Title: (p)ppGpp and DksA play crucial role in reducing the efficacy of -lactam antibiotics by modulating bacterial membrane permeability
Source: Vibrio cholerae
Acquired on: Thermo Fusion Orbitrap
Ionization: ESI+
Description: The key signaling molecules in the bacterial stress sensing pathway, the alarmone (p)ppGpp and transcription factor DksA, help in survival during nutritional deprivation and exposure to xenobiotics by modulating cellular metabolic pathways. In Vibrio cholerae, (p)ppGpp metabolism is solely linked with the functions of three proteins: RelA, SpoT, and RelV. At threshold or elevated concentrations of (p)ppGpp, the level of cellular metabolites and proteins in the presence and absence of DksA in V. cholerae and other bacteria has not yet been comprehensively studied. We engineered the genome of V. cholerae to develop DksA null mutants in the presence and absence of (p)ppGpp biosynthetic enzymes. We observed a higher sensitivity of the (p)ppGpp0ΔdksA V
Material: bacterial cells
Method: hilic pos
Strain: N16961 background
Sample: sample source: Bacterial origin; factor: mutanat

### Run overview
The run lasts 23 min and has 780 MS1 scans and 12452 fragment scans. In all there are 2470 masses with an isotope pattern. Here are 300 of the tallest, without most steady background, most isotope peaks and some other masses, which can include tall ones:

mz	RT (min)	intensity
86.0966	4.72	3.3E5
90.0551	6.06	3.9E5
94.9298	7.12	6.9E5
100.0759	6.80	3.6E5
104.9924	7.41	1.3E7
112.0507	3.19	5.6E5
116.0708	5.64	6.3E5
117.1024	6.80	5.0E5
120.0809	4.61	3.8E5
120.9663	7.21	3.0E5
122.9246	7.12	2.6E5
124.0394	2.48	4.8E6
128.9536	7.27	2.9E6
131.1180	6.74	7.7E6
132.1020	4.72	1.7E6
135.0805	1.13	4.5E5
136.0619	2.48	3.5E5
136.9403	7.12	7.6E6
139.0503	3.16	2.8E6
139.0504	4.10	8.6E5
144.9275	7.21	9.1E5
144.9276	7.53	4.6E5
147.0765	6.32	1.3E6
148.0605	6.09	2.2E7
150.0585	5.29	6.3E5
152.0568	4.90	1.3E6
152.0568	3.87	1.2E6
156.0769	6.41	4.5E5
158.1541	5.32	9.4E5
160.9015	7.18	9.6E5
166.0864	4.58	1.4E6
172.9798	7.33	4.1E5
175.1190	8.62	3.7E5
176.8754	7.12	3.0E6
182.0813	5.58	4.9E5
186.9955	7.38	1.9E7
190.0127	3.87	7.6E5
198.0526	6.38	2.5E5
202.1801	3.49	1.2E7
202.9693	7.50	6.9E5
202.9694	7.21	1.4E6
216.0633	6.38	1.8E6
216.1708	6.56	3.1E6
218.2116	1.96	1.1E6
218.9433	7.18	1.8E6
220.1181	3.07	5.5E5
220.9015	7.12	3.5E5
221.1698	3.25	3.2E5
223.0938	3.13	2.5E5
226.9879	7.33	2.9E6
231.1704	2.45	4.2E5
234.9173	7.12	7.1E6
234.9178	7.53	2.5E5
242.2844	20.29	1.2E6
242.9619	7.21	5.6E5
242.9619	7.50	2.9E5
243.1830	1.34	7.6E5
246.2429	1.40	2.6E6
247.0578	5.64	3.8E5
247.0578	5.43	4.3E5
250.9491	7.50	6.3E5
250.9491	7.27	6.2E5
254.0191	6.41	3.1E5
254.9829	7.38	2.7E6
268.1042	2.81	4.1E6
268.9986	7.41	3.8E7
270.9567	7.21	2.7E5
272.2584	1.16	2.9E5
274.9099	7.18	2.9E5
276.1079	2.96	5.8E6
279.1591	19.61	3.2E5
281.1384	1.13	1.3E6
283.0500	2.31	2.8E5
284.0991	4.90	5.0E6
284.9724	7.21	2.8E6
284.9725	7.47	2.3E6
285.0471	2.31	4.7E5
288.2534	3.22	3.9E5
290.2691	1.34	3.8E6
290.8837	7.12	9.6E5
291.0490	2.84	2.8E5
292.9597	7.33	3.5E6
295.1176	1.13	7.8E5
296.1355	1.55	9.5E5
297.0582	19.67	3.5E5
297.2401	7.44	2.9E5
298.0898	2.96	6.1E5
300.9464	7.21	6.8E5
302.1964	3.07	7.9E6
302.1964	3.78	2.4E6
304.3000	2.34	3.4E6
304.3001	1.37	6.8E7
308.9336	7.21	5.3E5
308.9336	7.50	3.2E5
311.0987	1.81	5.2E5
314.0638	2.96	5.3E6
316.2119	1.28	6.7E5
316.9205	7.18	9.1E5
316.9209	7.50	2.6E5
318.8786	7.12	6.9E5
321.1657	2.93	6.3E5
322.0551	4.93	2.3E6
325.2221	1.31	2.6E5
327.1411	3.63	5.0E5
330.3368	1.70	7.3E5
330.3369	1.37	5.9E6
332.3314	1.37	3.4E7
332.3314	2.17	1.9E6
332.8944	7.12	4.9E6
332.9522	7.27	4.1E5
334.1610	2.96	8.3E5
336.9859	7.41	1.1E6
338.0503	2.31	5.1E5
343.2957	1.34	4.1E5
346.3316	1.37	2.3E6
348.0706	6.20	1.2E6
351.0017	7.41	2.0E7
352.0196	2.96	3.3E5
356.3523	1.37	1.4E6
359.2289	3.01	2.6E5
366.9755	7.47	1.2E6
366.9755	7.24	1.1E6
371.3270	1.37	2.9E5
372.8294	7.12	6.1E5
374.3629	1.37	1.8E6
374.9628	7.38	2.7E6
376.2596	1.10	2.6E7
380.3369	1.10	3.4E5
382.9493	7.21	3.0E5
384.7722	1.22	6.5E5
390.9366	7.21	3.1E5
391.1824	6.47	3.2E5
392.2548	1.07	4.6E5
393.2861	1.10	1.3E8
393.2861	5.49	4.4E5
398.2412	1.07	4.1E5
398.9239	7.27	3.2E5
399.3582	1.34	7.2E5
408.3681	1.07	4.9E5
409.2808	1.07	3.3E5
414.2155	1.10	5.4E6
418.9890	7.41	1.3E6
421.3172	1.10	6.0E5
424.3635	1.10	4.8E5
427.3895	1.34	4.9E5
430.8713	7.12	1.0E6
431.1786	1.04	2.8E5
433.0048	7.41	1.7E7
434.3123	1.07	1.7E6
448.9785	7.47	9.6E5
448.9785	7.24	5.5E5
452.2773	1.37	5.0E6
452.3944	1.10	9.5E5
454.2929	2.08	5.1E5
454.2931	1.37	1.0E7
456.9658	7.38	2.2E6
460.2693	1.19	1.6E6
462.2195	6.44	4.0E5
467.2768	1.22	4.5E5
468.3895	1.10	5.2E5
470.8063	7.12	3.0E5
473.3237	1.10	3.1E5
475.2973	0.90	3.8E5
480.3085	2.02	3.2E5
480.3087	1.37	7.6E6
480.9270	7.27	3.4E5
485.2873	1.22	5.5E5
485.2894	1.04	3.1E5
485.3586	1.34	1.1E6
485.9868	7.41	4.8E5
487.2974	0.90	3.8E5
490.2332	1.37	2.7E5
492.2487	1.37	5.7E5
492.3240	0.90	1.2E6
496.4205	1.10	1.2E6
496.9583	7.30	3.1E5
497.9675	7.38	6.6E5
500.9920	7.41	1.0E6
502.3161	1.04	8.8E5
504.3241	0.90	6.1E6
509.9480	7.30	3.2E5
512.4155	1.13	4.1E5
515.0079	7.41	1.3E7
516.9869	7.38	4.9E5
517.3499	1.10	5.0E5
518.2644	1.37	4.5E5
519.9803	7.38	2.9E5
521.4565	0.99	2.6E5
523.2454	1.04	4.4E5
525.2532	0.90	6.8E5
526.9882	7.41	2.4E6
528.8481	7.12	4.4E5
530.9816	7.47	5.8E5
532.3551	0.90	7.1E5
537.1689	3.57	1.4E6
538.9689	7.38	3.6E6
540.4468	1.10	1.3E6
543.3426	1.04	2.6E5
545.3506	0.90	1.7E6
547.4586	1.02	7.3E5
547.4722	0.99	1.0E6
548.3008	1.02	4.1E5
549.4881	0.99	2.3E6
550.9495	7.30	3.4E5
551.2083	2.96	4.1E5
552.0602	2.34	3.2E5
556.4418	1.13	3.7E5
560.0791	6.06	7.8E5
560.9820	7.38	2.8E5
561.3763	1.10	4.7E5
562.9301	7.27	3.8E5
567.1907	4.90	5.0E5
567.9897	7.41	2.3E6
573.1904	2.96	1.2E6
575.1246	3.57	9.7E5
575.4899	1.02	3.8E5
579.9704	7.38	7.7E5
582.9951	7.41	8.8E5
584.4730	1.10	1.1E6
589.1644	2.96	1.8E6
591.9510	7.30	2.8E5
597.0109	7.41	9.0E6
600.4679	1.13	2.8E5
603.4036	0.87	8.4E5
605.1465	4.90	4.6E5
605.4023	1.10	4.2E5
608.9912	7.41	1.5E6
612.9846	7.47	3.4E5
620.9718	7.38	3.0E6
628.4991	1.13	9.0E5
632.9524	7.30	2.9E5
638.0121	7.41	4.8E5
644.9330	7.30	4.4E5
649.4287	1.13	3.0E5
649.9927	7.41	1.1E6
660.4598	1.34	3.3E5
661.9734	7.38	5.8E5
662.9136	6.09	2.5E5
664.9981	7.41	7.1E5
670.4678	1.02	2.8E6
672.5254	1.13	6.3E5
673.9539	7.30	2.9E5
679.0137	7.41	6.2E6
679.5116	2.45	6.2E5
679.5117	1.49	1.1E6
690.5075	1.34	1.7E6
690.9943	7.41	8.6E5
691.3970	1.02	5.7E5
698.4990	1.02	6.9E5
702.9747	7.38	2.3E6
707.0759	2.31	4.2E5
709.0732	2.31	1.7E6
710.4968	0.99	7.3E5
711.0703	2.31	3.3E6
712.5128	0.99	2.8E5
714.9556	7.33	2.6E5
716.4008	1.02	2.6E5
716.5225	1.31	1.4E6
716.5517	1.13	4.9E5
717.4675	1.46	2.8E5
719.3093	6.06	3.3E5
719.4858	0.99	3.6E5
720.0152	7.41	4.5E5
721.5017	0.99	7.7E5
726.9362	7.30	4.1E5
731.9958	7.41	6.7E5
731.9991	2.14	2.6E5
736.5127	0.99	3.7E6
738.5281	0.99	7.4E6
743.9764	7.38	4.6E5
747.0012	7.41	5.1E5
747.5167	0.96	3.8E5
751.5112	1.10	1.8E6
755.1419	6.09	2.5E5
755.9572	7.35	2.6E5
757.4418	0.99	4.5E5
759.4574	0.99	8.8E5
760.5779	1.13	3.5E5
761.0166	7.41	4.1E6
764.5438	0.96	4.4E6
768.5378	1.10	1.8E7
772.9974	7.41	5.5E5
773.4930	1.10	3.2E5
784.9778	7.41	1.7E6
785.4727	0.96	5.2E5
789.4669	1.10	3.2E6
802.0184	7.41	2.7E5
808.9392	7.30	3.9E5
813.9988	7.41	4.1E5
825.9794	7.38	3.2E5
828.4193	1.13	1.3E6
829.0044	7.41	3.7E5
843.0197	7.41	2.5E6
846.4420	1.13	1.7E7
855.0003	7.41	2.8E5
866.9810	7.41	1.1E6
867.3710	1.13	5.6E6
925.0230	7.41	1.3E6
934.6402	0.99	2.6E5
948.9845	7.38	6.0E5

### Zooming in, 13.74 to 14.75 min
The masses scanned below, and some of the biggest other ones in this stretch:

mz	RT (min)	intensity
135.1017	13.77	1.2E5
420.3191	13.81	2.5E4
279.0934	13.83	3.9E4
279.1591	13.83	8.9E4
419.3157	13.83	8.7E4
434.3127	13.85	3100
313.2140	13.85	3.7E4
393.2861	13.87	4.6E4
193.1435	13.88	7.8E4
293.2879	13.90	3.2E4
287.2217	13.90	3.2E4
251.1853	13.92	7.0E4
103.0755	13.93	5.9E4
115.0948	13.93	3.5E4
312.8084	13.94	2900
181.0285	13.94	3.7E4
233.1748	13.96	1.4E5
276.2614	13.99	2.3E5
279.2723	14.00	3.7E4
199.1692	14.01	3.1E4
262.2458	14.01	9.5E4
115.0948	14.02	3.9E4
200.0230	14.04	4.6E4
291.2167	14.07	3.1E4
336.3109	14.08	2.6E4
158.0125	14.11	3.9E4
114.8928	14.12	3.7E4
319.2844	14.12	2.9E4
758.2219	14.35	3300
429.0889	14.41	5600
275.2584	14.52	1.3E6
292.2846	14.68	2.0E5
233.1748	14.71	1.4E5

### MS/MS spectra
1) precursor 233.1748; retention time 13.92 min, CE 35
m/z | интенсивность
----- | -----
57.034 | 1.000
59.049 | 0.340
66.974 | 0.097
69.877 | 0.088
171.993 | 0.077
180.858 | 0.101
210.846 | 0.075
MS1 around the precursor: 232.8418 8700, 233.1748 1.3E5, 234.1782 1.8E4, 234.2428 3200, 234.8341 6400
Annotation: Ion formula probably C12H25O4+. Estimated probability 0.88.
Assigned peaks: 57.034 C3H5O+; 59.049 C3H7O+
Possible structures (probability): CC=COCC(C)OCC(C)OCC(C)O as [M+H]+ (0.05); Tetrapropylene glycol, CC(O)COC(C)COC(C)COC(C)CO as [M+H-H2O]+ (0.04); CC=COC(C)COCC(C)OCC(C)O as [M+H]+ (in silico) (0.03); 3-[3-(3-prop-2-enoxypropoxy)propoxy]propan-1-ol, C=CCOCCCOCCCOCCCO as [M+H]+ (0.03); other (0.85)

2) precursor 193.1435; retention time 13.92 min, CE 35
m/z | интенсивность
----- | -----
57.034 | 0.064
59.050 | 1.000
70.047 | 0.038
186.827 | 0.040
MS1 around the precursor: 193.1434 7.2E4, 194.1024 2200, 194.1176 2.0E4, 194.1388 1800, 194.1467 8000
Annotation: C9H21O4+; most likely C9H20O4 as [M+H]+. No structure assigned. Estimated probability 0.72.
Assigned peaks: 57.034 C3H5O+; 59.050 C3H7O+

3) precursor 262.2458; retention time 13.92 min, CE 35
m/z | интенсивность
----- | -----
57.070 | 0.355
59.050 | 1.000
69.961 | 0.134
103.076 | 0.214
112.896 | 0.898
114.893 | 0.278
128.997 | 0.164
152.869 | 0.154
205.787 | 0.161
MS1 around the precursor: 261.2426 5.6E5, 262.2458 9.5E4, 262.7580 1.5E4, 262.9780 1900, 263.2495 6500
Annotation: Ion formula C15H33O3+; adduct and structure open. What was isolated is the M+1 isotope of that ion.

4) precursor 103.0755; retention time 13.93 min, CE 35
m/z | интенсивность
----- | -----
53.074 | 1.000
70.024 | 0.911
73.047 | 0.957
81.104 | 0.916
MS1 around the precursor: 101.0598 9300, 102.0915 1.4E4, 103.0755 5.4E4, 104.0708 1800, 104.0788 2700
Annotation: C5H11O2+; most likely C5H10O2 as [M+H]+. No structure assigned. Some main peaks are unassigned, so the spectrum may be mixed.

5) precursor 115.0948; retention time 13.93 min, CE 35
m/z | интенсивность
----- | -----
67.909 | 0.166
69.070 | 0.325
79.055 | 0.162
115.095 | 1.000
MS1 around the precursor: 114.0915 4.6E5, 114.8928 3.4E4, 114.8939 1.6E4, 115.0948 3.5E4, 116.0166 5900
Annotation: Ion formula C6H12NO+; adduct and structure open. What was isolated is the M+1 isotope of that ion. Estimated probability 0.97. The spectrum may be mixed.

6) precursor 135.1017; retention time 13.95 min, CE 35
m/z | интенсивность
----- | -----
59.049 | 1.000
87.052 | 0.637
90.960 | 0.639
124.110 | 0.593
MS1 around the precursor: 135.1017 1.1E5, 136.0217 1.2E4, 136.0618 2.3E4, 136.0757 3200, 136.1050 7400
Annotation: C6H15O3+; most likely C6H14O3 as [M+H]+. No structure assigned. Some main peaks are unassigned, so the spectrum may be mixed.

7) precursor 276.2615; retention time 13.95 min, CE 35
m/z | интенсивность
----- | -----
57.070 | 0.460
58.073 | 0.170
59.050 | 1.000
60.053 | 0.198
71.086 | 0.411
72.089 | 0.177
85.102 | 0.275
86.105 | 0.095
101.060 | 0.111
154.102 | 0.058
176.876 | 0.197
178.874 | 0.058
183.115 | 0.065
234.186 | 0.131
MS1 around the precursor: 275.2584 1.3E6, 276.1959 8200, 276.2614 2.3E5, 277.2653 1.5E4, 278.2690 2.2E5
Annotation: C16H35O3+; most likely C16H34O3 as [M+H]+. No structure assigned. What was isolated is the M+1 isotope of that ion. Estimated probability 0.92.

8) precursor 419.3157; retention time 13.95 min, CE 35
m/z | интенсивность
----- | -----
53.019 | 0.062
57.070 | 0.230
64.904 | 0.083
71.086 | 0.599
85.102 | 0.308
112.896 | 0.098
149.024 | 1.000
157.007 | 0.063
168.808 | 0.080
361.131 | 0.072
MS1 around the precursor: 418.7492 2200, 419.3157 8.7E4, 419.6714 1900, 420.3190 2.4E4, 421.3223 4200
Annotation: Ranked ion formulas (unconfirmed): C26H43O4+, score 0.80. If right, neutral C26H42O4, [M+H]+. Under C26H43O4+: assigned product ions: 149.024 C8H5O3+, 85.102 C6H13+, 71.086 C5H11+, 57.070 C4H9+. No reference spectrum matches.

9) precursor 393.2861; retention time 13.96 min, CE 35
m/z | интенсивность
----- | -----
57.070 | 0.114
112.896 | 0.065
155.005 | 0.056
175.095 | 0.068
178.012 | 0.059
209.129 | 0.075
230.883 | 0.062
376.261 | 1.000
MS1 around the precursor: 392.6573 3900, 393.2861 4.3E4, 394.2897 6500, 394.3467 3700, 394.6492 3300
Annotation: [M+NH4]+ of C21H33N3O3; a weak lead is CC(C)(C)C(=O)Nc1cc(NC(=O)C(C)(C)C)cc(NC(=O)C(C)(C)C)c1 or something close to it. Estimated probability 0.51.
Assigned peaks: 57.070 C4H9+; 209.129 C11H17N2O2+; 376.261 C21H34N3O3+
Possible structures for C21H33N3O3 [M+NH4]+ (probability): CC(C)(C)C(=O)Nc1cc(NC(=O)C(C)(C)C)cc(NC(=O)C(C)(C)C)c1 (0.42); other (0.58)

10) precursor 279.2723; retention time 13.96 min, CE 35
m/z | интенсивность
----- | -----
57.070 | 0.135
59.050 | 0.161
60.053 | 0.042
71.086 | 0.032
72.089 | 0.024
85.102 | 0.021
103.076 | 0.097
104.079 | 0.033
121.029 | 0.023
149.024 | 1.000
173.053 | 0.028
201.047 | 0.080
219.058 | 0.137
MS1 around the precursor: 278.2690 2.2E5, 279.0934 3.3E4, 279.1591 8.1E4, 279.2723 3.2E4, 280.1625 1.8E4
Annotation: Ion formula C15H36NO3+; adduct and structure open. What was isolated is the M+1 isotope of that ion. The spectrum may be mixed.

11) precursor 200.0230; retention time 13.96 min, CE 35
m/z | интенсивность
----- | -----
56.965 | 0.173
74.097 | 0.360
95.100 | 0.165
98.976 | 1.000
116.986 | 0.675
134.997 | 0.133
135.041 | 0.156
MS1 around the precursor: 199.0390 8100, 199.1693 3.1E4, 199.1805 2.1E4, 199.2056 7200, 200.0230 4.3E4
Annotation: Reads as inorganic or metal-containing ion. Estimated probability 0.80.

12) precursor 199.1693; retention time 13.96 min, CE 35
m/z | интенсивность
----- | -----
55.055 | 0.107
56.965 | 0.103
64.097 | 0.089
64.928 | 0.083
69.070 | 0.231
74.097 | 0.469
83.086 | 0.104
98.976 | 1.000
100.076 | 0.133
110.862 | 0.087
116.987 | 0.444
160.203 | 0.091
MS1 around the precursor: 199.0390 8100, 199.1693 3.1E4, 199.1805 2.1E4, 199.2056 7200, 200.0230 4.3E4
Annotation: Ion formula probably C12H23O2+. Some main peaks are unassigned, so the spectrum may be mixed. The spectrum may be mixed.

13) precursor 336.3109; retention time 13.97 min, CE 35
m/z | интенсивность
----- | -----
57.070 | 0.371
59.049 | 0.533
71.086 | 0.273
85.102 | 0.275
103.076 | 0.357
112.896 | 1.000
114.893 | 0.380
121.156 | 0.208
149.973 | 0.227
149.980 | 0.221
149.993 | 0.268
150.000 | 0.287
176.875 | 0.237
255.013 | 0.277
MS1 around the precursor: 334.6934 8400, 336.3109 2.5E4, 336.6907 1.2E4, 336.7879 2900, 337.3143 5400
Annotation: C18H42NO4+; most likely C18H38O4 as [M+NH4]+. No structure assigned. Some main peaks are unassigned, so the spectrum may be mixed.

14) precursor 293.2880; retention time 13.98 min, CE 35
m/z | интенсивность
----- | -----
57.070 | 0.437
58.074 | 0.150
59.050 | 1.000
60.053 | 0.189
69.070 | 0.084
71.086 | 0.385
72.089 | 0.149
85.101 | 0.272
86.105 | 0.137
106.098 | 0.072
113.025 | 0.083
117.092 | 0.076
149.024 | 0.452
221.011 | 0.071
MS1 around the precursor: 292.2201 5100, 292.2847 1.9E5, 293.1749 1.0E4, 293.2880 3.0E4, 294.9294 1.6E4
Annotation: C16H38NO3+; most likely C16H34O3 as [M+NH4]+. No structure assigned. What was isolated is the M+1 isotope of that ion. Estimated probability 0.89.

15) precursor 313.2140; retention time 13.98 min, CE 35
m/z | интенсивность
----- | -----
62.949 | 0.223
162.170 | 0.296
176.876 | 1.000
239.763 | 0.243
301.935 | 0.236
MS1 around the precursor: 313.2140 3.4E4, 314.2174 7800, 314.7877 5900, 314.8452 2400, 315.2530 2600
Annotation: Ion formula C16H34KO3+; adduct and structure open. Another ion of the same compound would help confirm this. Some main peaks are unassigned, so the spectrum may be mixed.

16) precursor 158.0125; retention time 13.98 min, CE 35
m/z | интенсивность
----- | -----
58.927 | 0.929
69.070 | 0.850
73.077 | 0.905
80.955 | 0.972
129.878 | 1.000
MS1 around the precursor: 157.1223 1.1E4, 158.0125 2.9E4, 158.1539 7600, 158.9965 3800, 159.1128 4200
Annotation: Reads as inorganic or metal-containing ion. Estimated probability 0.65.

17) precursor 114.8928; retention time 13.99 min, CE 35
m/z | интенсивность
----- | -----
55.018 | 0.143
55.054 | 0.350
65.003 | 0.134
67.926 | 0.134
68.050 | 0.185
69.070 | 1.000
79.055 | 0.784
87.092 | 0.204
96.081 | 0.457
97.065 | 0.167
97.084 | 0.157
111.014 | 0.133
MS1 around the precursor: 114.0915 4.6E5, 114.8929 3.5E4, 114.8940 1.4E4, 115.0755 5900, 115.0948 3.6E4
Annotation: No confident formula. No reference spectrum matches. The spectrum may be mixed.

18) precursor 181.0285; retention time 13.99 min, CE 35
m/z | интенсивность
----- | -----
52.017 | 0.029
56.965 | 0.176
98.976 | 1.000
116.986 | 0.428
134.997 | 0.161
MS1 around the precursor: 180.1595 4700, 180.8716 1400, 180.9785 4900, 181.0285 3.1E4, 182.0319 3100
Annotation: Reads as inorganic or metal-containing ion. Estimated probability 0.80.

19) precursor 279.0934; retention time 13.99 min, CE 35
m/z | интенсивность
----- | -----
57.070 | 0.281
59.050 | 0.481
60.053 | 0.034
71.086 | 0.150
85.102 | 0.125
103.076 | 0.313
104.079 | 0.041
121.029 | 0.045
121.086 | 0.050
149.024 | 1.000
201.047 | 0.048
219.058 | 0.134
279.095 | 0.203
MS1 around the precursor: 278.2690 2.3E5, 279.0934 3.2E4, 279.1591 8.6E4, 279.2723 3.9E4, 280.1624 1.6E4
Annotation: Ion formula probably C18H16OP+. Some main peaks are unassigned, so the spectrum may be mixed. The spectrum may be mixed.

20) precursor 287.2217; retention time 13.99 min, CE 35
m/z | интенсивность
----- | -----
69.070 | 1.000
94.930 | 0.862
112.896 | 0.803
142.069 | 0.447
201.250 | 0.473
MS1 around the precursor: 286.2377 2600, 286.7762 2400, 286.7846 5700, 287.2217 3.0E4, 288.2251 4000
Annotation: Ion formula C16H31O4+; adduct and structure open. Some main peaks are unassigned, so the spectrum may be mixed.

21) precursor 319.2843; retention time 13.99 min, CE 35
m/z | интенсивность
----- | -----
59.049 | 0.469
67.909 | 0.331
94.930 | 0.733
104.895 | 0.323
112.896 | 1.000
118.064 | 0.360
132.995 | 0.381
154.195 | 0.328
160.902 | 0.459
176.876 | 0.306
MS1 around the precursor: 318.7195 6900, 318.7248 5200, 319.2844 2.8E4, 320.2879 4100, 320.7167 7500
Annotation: Ion formula probably C18H39O4+. Another ion of the same compound would help confirm this. Some main peaks are unassigned, so the spectrum may be mixed.

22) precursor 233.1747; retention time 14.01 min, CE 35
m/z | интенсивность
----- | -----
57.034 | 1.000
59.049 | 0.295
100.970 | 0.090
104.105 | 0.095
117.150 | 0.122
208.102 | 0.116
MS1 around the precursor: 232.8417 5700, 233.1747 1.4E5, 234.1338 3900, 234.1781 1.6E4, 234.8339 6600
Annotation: Ion formula probably C12H25O4+. Estimated probability 0.87.
Assigned peaks: 57.034 C3H5O+; 59.049 C3H7O+

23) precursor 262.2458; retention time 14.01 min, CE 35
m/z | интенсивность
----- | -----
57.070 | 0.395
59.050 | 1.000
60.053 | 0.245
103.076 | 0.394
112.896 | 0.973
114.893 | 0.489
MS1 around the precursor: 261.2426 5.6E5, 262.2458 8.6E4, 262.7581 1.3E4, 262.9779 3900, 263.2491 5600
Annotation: C15H33O3+; most likely C15H32O3 as [M+H]+. No structure assigned. What was isolated is the M+1 isotope of that ion. Estimated probability 0.90.

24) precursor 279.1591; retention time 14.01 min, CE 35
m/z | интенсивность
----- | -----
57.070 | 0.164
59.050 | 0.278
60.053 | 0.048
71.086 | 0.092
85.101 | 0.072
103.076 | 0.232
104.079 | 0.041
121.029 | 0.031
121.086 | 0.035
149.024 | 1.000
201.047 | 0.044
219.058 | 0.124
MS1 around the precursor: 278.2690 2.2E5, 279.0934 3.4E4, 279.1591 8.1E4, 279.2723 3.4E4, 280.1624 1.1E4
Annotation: C16H23O4+; most likely C16H22O4 as [M+H]+. No structure assigned. Estimated probability 0.78.
Assigned peaks: 57.070 C4H9+; 59.050 C3H7O+; 71.086 C5H11+; 85.101 C6H13+; 103.076 C5H11O2+; 149.024 C8H5O3+
Possible structures for C16H22O4 [M+H]+ (probability): Octyl hydrogen phthalate, CCCCCCCCOC(=O)c1ccccc1C(=O)O (0.16); Diisobutyl phthalate, CC(C)COC(=O)c1ccccc1C(=O)OCC(C)C (0.07); Dibutyl phthalate, CCCCOC(=O)c1ccccc1C(=O)OCCCC (0.07); other (0.70)

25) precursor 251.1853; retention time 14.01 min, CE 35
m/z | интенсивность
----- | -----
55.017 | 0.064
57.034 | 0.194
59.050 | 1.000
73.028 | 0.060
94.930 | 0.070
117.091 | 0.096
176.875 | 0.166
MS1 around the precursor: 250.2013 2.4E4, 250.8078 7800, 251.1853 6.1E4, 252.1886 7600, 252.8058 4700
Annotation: [M+H]+ of C12H26O5; best candidate, uncertain: Tetrapropylene glycol, CC(O)COC(C)COC(C)COC(C)CO. Estimated probability 0.53.
Assigned peaks: 57.034 C3H5O+; 59.050 C3H7O+; 73.028 C3H5O2+; 117.091 C6H13O2+
Possible structures for C12H26O5 [M+H]+ (probability): Tetrapropylene glycol, CC(O)COC(C)COC(C)COC(C)CO (0.53); CC(O)COC(C)COCC(C)OCC(C)O (0.06); 1-[2-[2-(2-hydroxypropoxy)propoxy]propoxy]propan-2-ol, CC(O)COCC(C)OCC(C)OCC(C)O (0.05); CC(O)COCC(C)OC(C)COCC(C)O (0.05); 3-[3-[3-(3-hydroxypropoxy)propoxy]propoxy]propan-1-ol, OCCCOCCCOCCCOCCCO (0.05); other (0.26)

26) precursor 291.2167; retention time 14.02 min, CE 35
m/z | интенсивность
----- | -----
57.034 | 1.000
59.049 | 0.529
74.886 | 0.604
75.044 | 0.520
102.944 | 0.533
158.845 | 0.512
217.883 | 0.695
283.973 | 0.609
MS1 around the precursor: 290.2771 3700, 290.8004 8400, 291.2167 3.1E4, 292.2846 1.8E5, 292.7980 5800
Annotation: Ion formula C15H31O5+; adduct and structure open. A better scan would help confirm this. Some main peaks are unassigned, so the spectrum may be mixed.

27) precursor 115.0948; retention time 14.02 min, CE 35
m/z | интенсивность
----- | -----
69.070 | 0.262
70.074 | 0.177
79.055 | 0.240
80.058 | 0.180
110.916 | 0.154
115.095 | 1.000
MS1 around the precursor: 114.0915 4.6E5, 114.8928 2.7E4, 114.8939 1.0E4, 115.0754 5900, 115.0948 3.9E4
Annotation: Ion formula C6H12NO+; adduct and structure open. What was isolated is the M+1 isotope of that ion. The spectrum may be mixed.

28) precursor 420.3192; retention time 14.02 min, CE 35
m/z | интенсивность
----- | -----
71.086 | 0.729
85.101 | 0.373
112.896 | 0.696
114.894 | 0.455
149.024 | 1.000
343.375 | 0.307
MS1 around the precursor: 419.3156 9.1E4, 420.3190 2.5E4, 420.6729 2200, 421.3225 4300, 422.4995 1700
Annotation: [M+H]+ of C26H42O4; a weak lead is Diisononyl phthalate, CC(C)CCCCCCOC(=O)c1ccccc1C(=O)OCCCCCCC(C)C or something close to it. What was isolated is the M+1 isotope of that ion. Estimated probability 0.54.

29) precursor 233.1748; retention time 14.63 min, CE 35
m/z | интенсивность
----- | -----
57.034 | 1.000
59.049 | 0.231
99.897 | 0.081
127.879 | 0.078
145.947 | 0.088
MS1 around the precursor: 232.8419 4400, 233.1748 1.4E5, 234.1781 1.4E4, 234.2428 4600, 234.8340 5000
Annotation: Ion formula C12H25O4+; adduct and structure open. Estimated probability 0.97.
Assigned peaks: 57.034 C3H5O+; 59.049 C3H7O+

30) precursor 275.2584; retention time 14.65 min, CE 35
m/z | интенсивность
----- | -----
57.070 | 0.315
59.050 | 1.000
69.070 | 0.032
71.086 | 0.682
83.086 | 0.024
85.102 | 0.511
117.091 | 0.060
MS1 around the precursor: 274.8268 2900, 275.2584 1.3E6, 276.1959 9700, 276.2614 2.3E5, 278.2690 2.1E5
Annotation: C16H35O3+; most likely C16H34O3 as [M+H]+. No structure assigned. Estimated probability 0.99.
Assigned peaks: 57.070 C4H9+; 59.050 C3H7O+; 71.086 C5H11+; 85.102 C6H13+; 117.091 C6H13O2+
Possible structures for C16H34O3 [M+H]+ (probability): 1-(1-decoxypropan-2-yloxy)propan-2-ol, CCCCCCCCCCOCC(C)OCC(C)O (0.11); CC(C)CCCC(C)CCOCC(C)OCC(C)O (in silico) (0.08); other (0.81)

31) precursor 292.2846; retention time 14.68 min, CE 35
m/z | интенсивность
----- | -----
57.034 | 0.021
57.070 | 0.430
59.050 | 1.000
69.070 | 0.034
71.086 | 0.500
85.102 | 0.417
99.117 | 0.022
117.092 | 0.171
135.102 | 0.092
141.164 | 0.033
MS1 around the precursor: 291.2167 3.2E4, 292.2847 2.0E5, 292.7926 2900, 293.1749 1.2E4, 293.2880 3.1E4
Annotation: C16H38NO3+; most likely C16H34O3 as [M+NH4]+. No structure assigned. Estimated probability 0.95.
Assigned peaks: 57.070 C4H9+; 59.050 C3H7O+; 71.086 C5H11+; 85.102 C6H13+; 117.092 C6H13O2+; 135.102 C6H15O3+

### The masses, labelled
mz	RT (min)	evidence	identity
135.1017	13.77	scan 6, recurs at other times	probably C6H14O3 [M+H]+ (the spectrum may be mixed) (perhaps background, or a peak's tail)
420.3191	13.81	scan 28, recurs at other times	perhaps an isotope peak of C26H43O4+ (perhaps background, or a peak's tail)
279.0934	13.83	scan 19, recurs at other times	tentatively C18H16OP+ (the spectrum may be mixed) (perhaps background, or a peak's tail)
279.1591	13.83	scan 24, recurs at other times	probably C16H22O4 [M+H]+ (perhaps background, or a peak's tail)
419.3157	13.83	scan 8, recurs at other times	unknown (perhaps background, or a peak's tail)
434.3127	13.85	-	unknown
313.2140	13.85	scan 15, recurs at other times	probably C16H34KO3+ (the spectrum may be mixed) (perhaps background, or a peak's tail)
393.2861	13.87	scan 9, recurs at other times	tentatively CC(C)(C)C(=O)Nc1cc(NC(=O)C(C)(C)C)cc(NC(=O)C(C)(C)C)c1 or an isomer, C21H33N3O3 [M+NH4]+, usually a lab contaminant (perhaps background, or a peak's tail)
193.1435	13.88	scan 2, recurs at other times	probably C9H20O4 [M+H]+ (perhaps background, or a peak's tail)
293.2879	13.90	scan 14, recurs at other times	perhaps an isotope peak of C16H38NO3+ (perhaps background, or a peak's tail)
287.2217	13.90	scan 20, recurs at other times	probably C16H31O4+ (the spectrum may be mixed) (perhaps background, or a peak's tail)
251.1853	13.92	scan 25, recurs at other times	tentatively Tetrapropylene glycol, C12H26O5 [M+H]+, usually a lab contaminant (perhaps background, or a peak's tail)
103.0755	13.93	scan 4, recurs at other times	probably C5H10O2 [M+H]+ (the spectrum may be mixed) (perhaps background, or a peak's tail)
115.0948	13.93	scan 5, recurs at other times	perhaps an isotope peak of C6H12NO+ (perhaps background, or a peak's tail)
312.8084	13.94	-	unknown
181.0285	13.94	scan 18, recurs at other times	probably an inorganic or metal-containing ion (perhaps background, or a peak's tail)
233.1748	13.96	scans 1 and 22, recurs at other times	tentatively C12H25O4+ (perhaps background, or a peak's tail)
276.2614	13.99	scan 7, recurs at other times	perhaps an isotope peak of C16H35O3+ (perhaps background, or a peak's tail)
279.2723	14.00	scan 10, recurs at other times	perhaps an isotope peak of C15H36NO3+ (perhaps background, or a peak's tail)
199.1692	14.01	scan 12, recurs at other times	tentatively C12H23O2+ (the spectrum may be mixed) (perhaps background, or a peak's tail)
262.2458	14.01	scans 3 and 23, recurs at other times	perhaps an isotope peak of C15H33O3+ (perhaps background, or a peak's tail)
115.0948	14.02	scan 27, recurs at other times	perhaps an isotope peak of C6H12NO+ (perhaps background, or a peak's tail)
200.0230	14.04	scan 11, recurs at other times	probably an inorganic or metal-containing ion (perhaps background, or a peak's tail)
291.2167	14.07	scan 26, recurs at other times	probably C15H31O5+ (the spectrum may be mixed) (perhaps background, or a peak's tail)
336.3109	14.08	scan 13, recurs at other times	probably C18H38O4 [M+NH4]+ (the spectrum may be mixed) (perhaps background, or a peak's tail)
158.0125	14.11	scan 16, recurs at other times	probably an inorganic or metal-containing ion (perhaps background, or a peak's tail)
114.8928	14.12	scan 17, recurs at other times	unknown (perhaps background, or a peak's tail)
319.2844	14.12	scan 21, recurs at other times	tentatively C18H39O4+ (the spectrum may be mixed) (perhaps background, or a peak's tail)
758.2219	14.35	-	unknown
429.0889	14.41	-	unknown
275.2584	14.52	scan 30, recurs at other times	probably C16H34O3 [M+H]+ (perhaps background, or a peak's tail)
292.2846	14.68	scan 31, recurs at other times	probably C16H34O3 [M+NH4]+ (perhaps background, or a peak's tail)
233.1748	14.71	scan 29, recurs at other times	C12H25O4+ (perhaps background, or a peak's tail)